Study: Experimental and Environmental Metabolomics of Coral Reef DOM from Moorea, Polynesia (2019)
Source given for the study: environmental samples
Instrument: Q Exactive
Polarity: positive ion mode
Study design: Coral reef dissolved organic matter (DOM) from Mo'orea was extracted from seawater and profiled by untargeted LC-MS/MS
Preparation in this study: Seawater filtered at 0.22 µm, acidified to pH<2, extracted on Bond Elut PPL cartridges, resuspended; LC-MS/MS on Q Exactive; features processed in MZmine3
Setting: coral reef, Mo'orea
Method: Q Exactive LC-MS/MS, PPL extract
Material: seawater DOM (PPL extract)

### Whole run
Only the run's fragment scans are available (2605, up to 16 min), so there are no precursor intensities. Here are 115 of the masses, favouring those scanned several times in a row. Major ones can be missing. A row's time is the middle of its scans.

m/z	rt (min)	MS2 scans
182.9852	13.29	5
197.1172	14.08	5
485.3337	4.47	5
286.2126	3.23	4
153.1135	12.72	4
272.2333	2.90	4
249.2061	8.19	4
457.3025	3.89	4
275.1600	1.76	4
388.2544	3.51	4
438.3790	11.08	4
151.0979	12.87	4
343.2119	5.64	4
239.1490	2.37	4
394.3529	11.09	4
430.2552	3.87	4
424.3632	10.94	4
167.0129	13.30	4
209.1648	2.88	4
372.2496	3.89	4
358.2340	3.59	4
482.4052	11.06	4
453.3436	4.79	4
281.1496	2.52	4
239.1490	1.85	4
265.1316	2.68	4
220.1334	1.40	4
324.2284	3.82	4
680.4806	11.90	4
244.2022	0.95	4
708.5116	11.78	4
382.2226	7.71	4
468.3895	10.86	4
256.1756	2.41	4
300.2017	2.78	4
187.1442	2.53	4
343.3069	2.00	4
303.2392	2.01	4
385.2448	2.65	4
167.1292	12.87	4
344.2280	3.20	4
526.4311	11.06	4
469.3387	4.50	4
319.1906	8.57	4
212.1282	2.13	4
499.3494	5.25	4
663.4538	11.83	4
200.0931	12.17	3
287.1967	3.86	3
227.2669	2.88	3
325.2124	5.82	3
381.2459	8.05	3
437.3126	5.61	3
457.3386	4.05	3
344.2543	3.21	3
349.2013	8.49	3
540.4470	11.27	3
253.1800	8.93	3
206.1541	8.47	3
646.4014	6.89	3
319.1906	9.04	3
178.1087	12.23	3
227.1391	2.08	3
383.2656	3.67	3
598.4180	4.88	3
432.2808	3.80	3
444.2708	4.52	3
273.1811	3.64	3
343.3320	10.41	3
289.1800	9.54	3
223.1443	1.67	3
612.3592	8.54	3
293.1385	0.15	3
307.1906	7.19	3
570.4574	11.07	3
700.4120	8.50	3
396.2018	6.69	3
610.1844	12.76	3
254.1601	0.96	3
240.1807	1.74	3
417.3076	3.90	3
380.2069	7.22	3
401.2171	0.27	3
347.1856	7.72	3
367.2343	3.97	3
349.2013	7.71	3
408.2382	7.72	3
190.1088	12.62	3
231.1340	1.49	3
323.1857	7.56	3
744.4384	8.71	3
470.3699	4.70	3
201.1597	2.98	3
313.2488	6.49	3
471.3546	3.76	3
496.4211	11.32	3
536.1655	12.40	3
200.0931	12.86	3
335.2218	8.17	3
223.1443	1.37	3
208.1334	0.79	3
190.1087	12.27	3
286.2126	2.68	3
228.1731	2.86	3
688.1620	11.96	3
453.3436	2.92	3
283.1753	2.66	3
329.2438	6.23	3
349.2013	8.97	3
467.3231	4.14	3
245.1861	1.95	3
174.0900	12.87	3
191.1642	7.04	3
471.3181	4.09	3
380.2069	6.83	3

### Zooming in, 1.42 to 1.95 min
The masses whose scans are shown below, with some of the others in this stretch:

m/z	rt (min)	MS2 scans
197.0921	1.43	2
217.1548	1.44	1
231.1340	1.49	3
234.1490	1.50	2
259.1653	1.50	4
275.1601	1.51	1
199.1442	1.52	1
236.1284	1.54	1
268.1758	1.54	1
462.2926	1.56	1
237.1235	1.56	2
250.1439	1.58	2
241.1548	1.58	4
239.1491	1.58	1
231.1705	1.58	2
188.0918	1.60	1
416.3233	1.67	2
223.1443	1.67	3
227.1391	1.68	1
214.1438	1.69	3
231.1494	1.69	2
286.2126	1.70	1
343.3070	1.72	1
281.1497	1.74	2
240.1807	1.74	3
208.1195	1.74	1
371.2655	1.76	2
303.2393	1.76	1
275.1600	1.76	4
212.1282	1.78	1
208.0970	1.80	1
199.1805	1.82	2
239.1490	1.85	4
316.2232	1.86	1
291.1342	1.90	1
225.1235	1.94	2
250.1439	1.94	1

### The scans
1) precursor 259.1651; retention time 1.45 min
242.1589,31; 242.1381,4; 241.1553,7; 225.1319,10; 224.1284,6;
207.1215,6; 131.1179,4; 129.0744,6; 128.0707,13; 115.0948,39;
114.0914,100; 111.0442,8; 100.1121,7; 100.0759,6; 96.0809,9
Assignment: Likely formula C12H22N2O4 ([M+H]+, ion C12H23N2O4+). Estimated probability 0.98.
Peak formulas, by exact mass:
96.0809 C6H10N+
100.0759 C5H10NO+
100.1121 C6H14N+
111.0442 C6H7O2+
114.0914 C6H12NO+
128.0707 C6H10NO2+
131.1179 C6H15N2O+
224.1284 C12H18NO3+ (loss of H2O + NH3)
241.1553 C12H21N2O3+ (loss of H2O)
242.1381 C12H20NO4+ (loss of NH3)

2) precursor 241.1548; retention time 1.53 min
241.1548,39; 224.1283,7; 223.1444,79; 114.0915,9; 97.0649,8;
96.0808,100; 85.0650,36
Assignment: The ion is C12H21N2O3+. Estimated probability 1.00.
Peak formulas, by exact mass:
85.0650 C5H9O+
96.0808 C6H10N+
97.0649 C6H9O+
114.0915 C6H12NO+
223.1444 C12H19N2O2+ (loss of H2O)
224.1283 C12H18NO3+ (loss of NH3)
241.1548 C12H21N2O3+ precursor

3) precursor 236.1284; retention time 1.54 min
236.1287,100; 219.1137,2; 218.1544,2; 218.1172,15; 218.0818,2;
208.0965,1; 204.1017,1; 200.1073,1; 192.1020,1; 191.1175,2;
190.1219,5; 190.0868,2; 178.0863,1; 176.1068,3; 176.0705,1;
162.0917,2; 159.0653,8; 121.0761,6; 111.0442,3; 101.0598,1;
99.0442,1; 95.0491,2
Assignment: Likely formula C13H17NO3 ([M+H]+, ion C13H18NO3+). Estimated probability 0.85.
Peak formulas, by exact mass:
95.0491 C6H7O+
99.0442 C5H7O2+
101.0598 C5H9O2+
111.0442 C6H7O2+
162.0917 C10H12NO+ (loss of C3H6O2)
176.0705 C10H10NO2+ (loss of C3H8O)
176.1068 C11H14NO+ (loss of C2H4O2)
178.0863 C10H12NO2+ (loss of C3H6O)
190.0868 C11H12NO2+ (loss of C2H6O)
190.1219 C12H16NO+ (loss of CH2O2)
192.1020 C11H14NO2+ (loss of C2H4O)
200.1073 C13H14NO+ (loss of 2 H2O)
204.1017 C12H14NO2+ (loss of CH4O)
208.0965 C11H14NO3+ (loss of C2H4)
218.1172 C13H16NO2+ (loss of H2O)
236.1287 C13H18NO3+ precursor

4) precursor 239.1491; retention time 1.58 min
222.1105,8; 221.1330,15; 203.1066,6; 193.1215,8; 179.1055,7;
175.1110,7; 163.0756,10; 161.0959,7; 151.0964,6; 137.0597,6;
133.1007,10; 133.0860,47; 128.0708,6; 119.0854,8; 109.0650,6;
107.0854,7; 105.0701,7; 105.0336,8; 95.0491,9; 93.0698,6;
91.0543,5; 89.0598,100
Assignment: Fragments with one fitting formula: 151.0964 C6H15O4+, 133.0860 C6H13O3+, 128.0708 C6H10NO2+, 89.0598 C4H9O2+. Commonly read as 133.0860 (polyethylene glycol unit), 89.0598 (polyethylene glycol unit), though other structures fit. Ranked ion formulas (unconfirmed): C10H23O6+ 0.48.

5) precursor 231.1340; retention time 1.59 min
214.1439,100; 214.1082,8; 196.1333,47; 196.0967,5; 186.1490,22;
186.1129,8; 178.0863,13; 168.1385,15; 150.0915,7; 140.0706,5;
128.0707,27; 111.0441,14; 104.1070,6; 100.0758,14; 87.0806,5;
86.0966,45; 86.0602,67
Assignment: Likely formula C10H18N2O4 ([M+H]+, ion C10H19N2O4+).

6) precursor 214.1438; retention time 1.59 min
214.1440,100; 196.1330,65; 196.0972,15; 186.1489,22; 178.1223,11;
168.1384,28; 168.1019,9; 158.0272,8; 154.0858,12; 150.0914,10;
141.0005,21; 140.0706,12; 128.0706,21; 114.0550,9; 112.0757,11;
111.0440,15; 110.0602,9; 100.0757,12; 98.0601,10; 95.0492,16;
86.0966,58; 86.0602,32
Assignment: The ion is C11H20NO3+. Estimated probability 1.00.
Peak formulas, by exact mass:
86.0602 C4H8NO+
86.0966 C5H12N+
95.0492 C6H7O+
98.0601 C5H8NO+
100.0757 C5H10NO+
110.0602 C6H8NO+
111.0440 C6H7O2+
112.0757 C6H10NO+
114.0550 C5H8NO2+
128.0706 C6H10NO2+ (loss of C5H10O)
140.0706 C7H10NO2+ (loss of C4H10O)
150.0914 C9H12NO+
154.0858 C8H12NO2+ (loss of C3H8O)
168.1019 C9H14NO2+ (loss of C2H6O)
168.1384 C10H18NO+ (loss of CH2O2)
178.1223 C11H16NO+ (loss of 2 H2O)
186.1489 C10H20NO2+ (loss of CO)
196.1330 C11H18NO2+ (loss of H2O)
214.1440 C11H20NO3+ precursor

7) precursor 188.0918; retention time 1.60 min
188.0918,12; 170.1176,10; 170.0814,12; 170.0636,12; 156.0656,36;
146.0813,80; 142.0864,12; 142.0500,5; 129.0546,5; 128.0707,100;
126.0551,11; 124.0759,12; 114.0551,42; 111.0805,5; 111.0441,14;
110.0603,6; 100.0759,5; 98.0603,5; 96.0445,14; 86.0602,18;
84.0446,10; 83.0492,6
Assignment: The ion is C8H14NO4+. Estimated probability 1.00. Class: Organooxygen compounds.
Peak formulas, by exact mass:
83.0492 C5H7O+
84.0446 C4H6NO+
86.0602 C4H8NO+
96.0445 C5H6NO+ (loss of C3H8O3)
98.0603 C5H8NO+ (loss of C3H6O3)
100.0759 C5H10NO+ (loss of C3H4O3)
110.0603 C6H8NO+ (loss of C2H6O3)
111.0441 C6H7O2+ (loss of C2H7NO2)
111.0805 C7H11O+ (loss of CH3NO3)
114.0551 C5H8NO2+ (loss of C3H6O2)
124.0759 C7H10NO+ (loss of CH2O2 + H2O)
126.0551 C6H8NO2+ (loss of C2H6O2)
128.0707 C6H10NO2+ (loss of C2H4O2)
129.0546 C6H9O3+ (loss of C2H5NO)
142.0500 C6H8NO3+ (loss of C2H6O)
142.0864 C7H12NO2+ (loss of CH2O2)
146.0813 C6H12NO3+ (loss of C2H2O)
156.0656 C7H10NO3+ (loss of CH4O)
170.0814 C8H12NO3+ (loss of H2O)
188.0918 C8H14NO4+ precursor

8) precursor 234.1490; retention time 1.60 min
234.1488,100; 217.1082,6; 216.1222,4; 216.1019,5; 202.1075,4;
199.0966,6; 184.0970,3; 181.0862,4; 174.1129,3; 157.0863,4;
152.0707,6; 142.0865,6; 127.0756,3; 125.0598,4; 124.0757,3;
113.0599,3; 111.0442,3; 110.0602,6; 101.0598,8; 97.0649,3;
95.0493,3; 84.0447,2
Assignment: Tentative composition C14H20NO2+. A better scan would help confirm this. Estimated probability 0.85.
Peak formulas, by exact mass:
84.0447 C4H6NO+
95.0493 C6H7O+
97.0649 C6H9O+
101.0598 C5H9O2+
110.0602 C6H8NO+
111.0442 C6H7O2+
113.0599 C6H9O2+
124.0757 C7H10NO+
125.0598 C7H9O2+
127.0756 C7H11O2+
142.0865 C7H12NO2+ (loss of C7H8)
152.0707 C8H10NO2+ (loss of C6H10)
234.1488 C14H20NO2+ precursor

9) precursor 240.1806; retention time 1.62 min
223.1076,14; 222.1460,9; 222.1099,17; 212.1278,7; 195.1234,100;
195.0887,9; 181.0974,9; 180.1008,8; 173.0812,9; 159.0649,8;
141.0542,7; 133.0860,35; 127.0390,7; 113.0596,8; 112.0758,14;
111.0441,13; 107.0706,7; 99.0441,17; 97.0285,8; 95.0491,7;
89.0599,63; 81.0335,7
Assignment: Likely formula C10H22O5 ([M+NH4]+, ion C10H26NO5+). A better scan would help confirm this. Estimated probability 0.85.
Peak formulas, by exact mass:
81.0335 C5H5O+
89.0599 C4H9O2+
95.0491 C6H7O+
97.0285 C5H5O2+
99.0441 C5H7O2+
107.0706 C4H11O3+
111.0441 C6H7O2+
113.0596 C6H9O2+
195.1234 C8H19O5+ (loss of C2H7N)

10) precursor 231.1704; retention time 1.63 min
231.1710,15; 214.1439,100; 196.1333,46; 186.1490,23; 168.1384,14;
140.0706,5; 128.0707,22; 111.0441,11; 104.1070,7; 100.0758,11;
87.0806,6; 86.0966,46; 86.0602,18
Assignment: Likely formula C11H22N2O3 ([M+H]+, ion C11H23N2O3+). Estimated probability 0.73. Class: Fatty Acyls.
Peak formulas, by exact mass:
86.0602 C4H8NO+
86.0966 C5H12N+
87.0806 C5H11O+
100.0758 C5H10NO+
104.1070 C5H14NO+
111.0441 C6H7O2+
128.0707 C6H10NO2+
168.1384 C10H18NO+ (loss of CH5NO2)
186.1490 C10H20NO2+ (loss of CH3NO)
196.1333 C11H18NO2+ (loss of H2O + NH3)
214.1439 C11H20NO3+ (loss of NH3)
231.1710 C11H23N2O3+ precursor
Ranked candidates for C11H22N2O3 [M+H]+:
NC(=O)CCCCC(=O)NCCCCCO (in silico) (14%)
other (86%)

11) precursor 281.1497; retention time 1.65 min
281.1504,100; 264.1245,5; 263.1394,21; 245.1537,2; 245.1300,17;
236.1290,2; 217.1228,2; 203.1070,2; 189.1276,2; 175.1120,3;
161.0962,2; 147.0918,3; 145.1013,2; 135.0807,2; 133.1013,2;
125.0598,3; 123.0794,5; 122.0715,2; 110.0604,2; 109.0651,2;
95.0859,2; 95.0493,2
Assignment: Tentative composition C14H21N2O4+. Estimated probability 0.88.
Peak formulas, by exact mass:
95.0493 C6H7O+
95.0859 C7H11+
109.0651 C7H9O+
110.0604 C6H8NO+
125.0598 C7H9O2+
133.1013 C10H13+
135.0807 C9H11O+
145.1013 C11H13+
147.0918 C9H11N2+
161.0962 C11H13O+
175.1120 C12H15O+
189.1276 C13H17O+ (loss of CH4N2O3)
203.1070 C13H15O2+ (loss of CH6N2O2)
236.1290 C13H18NO3+ (loss of CH3NO)
263.1394 C14H19N2O3+ (loss of H2O)
281.1504 C14H21N2O4+ precursor

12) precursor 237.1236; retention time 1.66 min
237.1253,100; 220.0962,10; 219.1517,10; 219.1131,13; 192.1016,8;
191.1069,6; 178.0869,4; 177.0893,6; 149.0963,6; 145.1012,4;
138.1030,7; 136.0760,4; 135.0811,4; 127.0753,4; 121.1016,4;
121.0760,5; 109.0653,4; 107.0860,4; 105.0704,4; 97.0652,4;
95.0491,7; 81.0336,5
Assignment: Neutral losses: NH3 to 220.0962, H2O to 219.1131, CH3NO to 192.1016. Fragments with one fitting formula: 149.0963 C10H13O+, 145.1012 C11H13+, 136.0760 C8H10NO+, 127.0753 C7H11O2+, 121.1016 C9H13+, 121.0760 C7H9N2+, 109.0653 C7H9O+, 107.0860 C8H11+, 105.0704 C8H9+, 97.0652 C6H9O+, 95.0491 C6H7O+, 81.0336 C5H5O+. Commonly read as 136.0760 (tyrosine immonium), though other structures fit.

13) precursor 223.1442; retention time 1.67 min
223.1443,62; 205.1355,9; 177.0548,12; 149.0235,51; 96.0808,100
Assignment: The ion is C12H19N2O2+. A better scan would help confirm this. Estimated probability 0.96.
Peak formulas, by exact mass:
96.0808 C6H10N+
223.1443 C12H19N2O2+ precursor

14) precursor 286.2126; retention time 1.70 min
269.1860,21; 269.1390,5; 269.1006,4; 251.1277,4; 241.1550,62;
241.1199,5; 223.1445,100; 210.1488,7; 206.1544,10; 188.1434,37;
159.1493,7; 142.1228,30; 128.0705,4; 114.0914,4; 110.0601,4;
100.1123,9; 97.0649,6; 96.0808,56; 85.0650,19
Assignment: C14H28N3O3+ fits the precursor's mass; [M+H]+ of C14H27N3O3. Structure not assigned.
Peak formulas, by exact mass:
85.0650 C5H9O+
96.0808 C6H10N+
97.0649 C6H9O+
100.1123 C6H14N+
110.0601 C6H8NO+
114.0914 C6H12NO+
128.0705 C6H10NO2+
142.1228 C8H16NO+
159.1493 C8H19N2O+
188.1434 C13H18N+
206.1544 C13H20NO+
210.1488 C12H20NO2+ (loss of C2H8N2O)
223.1445 C12H19N2O2+
241.1550 C12H21N2O3+ (loss of C2H7N)
269.1860 C14H25N2O3+ (loss of NH3)

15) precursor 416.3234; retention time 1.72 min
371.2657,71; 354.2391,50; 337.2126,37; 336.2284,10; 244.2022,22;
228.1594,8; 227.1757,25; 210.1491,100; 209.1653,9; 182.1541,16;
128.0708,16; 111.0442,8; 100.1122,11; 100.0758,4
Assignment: Neutral losses: C2H7N to 371.2657. Fragments with one fitting formula: 128.0708 C6H10NO2+, 111.0442 C6H7O2+, 100.1122 C6H14N+.

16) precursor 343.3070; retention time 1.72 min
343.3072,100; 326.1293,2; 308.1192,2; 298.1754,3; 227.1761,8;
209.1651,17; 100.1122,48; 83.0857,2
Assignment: Tentatively N,N'-bis(6-aminohexyl)hexanediamide, NCCCCCCNC(=O)CCCCC(=O)NCCCCCCN (C18H38N4O2, [M+H]+). Estimated probability 0.55.
Peak formulas, by exact mass:
83.0857 C6H11+
100.1122 C6H14N+
227.1761 C12H23N2O2+
343.3072 C18H39N4O2+ precursor
Ranked candidates for C18H38N4O2 [M+H]+:
N,N'-bis(6-aminohexyl)hexanediamide, NCCCCCCNC(=O)CCCCC(=O)NCCCCCCN (55%)
other (45%)

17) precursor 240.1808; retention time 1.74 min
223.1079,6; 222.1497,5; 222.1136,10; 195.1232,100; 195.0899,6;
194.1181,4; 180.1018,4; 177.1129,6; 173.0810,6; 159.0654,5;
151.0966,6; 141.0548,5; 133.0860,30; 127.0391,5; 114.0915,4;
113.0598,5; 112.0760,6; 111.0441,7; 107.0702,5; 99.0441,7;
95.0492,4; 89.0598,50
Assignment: Likely formula C10H22O5 ([M+NH4]+, ion C10H26NO5+). Estimated probability 0.79. Class: Organooxygen compounds.
Peak formulas, by exact mass:
89.0598 C4H9O2+
95.0492 C6H7O+
99.0441 C5H7O2+
107.0702 C4H11O3+
111.0441 C6H7O2+
113.0598 C6H9O2+
151.0966 C6H15O4+ (loss of C4H11NO)
177.1129 C8H17O4+
195.1232 C8H19O5+ (loss of C2H7N)
Ranked candidates for C10H22O5 [M+NH4]+:
3,6,9,12-Tetraoxatetradecan-1-ol, CCOCCOCCOCCOCCO (49%)
other (51%)

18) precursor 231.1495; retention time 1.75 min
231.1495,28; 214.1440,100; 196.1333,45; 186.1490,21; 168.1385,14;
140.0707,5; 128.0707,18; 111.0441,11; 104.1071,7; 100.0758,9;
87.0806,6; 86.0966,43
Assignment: Tentative composition C14H19N2O+. A better scan would help confirm this. Much of the strong signal is not assigned to this ion.

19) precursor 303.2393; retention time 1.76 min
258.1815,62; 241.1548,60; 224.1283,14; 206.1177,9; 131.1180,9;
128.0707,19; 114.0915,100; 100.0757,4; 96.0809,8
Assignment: Neutral losses: C2H7N to 258.1815. Fragments with one fitting formula: 131.1180 C6H15N2O+, 128.0707 C6H10NO2+, 114.0915 C6H12NO+, 96.0809 C6H10N+. Ranked ion formulas (unconfirmed): C14H31N4O3+ 0.20.

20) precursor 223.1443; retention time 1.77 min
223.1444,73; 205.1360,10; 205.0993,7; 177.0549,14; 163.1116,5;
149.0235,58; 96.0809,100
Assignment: The ion is C12H19N2O2+. A better scan would help confirm this. Estimated probability 0.96.
Peak formulas, by exact mass:
96.0809 C6H10N+
163.1116 C11H15O+ (loss of CH4N2O)
223.1444 C12H19N2O2+ precursor

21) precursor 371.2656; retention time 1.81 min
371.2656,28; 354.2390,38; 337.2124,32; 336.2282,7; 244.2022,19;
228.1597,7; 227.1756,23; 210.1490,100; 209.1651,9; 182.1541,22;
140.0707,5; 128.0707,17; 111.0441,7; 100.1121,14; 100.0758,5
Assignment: [M+H]+ of C18H34N4O4, probably N'-[6-[(6-amino-6-oxohexanoyl)amino]hexyl]hexanediamide, NC(=O)CCCCC(=O)NCCCCCCNC(=O)CCCCC(N)=O. Estimated probability 0.76.
Peak formulas, by exact mass:
100.0758 C5H10NO+ (*CCCCC(N)=O)
100.1121 C6H14N+
111.0441 C6H7O2+
128.0707 C6H10NO2+ (*C(=O)CCCCC(N)=O)
140.0707 C7H10NO2+
182.1541 C11H20NO+
209.1651 C12H21N2O+
210.1490 C12H20NO2+
227.1756 C12H23N2O2+ (*CCCCCCNC(=O)CCCCC(N)=O)
228.1597 C12H22NO3+
244.2022 C12H26N3O2+ (*NCCCCCCNC(=O)CCCCC(N)=O)
336.2282 C18H30N3O3+ (loss of H2O + NH3)
354.2390 C18H32N3O4+ (loss of NH3)
371.2656 C18H35N4O4+ precursor
Ranked candidates for C18H34N4O4 [M+H]+:
N'-[6-[(6-amino-6-oxohexanoyl)amino]hexyl]hexanediamide, NC(=O)CCCCC(=O)NCCCCCCNC(=O)CCCCC(N)=O (76%)
other (24%)

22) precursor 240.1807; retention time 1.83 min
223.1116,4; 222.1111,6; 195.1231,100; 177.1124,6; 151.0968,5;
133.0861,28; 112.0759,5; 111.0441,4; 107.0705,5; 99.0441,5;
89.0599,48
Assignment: Likely formula C10H22O5 ([M+NH4]+, ion C10H26NO5+). Estimated probability 0.91. Class: Organooxygen compounds.
Peak formulas, by exact mass:
89.0599 C4H9O2+
99.0441 C5H7O2+
107.0705 C4H11O3+
111.0441 C6H7O2+
151.0968 C6H15O4+ (loss of C4H11NO)
177.1124 C8H17O4+
195.1231 C8H19O5+ (loss of C2H7N)
Ranked candidates for C10H22O5 [M+NH4]+:
3,6,9,12-Tetraoxatetradecan-1-ol, CCOCCOCCOCCOCCO (43%)
other (57%)

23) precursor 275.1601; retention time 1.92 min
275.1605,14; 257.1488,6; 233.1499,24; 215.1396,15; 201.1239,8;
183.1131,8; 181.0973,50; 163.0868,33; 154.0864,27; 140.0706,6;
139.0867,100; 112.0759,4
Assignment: The ion is C12H23N2O5+. Estimated probability 0.95.
Peak formulas, by exact mass:
112.0759 C6H10NO+
139.0867 C7H11N2O+
140.0706 C7H10NO2+
154.0864 C8H12NO2+
163.0868 C9H11N2O+
181.0973 C9H13N2O2+
183.1131 C9H15N2O2+ (loss of C3H8O3)
201.1239 C9H17N2O3+ (loss of C3H6O2)
215.1396 C10H19N2O3+ (loss of C2H4O2)
233.1499 C10H21N2O4+ (loss of C2H2O)
257.1488 C12H21N2O4+ (loss of H2O)
275.1605 C12H23N2O5+ precursor

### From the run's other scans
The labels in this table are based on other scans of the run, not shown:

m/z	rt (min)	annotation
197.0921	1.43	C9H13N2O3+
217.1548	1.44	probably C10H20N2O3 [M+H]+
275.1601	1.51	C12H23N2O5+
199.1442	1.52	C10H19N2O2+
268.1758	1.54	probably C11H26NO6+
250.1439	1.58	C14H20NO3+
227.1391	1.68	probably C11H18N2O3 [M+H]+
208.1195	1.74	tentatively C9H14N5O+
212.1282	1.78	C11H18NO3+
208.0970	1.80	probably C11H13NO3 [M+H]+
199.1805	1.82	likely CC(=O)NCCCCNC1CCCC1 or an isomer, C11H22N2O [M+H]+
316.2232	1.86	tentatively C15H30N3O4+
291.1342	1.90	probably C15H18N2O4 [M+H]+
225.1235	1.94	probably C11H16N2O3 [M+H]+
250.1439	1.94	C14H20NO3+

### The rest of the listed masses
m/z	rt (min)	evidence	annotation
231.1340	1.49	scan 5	probably C10H18N2O4 [M+H]+
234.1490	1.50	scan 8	tentatively C14H20NO2+
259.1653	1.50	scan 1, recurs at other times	probably C12H22N2O4 [M+H]+ (perhaps background, or a peak's tail)
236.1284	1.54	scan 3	probably C13H17NO3 [M+H]+
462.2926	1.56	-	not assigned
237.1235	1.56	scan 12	not assigned
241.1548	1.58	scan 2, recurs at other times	C12H21N2O3+ (perhaps background, or a peak's tail)
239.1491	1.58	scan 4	not assigned
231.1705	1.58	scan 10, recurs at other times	probably C11H22N2O3 [M+H]+ (perhaps background, or a peak's tail)
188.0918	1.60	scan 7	C8H14NO4+
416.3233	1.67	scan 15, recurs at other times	not assigned (perhaps background, or a peak's tail)
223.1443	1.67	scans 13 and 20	probably C12H19N2O2+
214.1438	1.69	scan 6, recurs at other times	C11H20NO3+ (perhaps background, or a peak's tail)
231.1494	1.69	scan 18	tentatively C14H19N2O+ (the spectrum may be mixed)
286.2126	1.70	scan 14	probably C14H27N3O3 [M+H]+
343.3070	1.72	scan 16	tentatively N,N'-bis(6-aminohexyl)hexanediamide, C18H38N4O2 [M+H]+, usually a lab contaminant
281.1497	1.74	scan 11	tentatively C14H21N2O4+
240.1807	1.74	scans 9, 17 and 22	probably C10H22O5 [M+NH4]+
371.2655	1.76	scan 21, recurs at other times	likely N'-[6-[(6-amino-6-oxohexanoyl)amino]hexyl]hexanediamide, C18H34N4O4 [M+H]+, usually a lab contaminant (perhaps background, or a peak's tail)
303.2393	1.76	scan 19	not assigned
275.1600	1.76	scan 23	C12H23N2O5+
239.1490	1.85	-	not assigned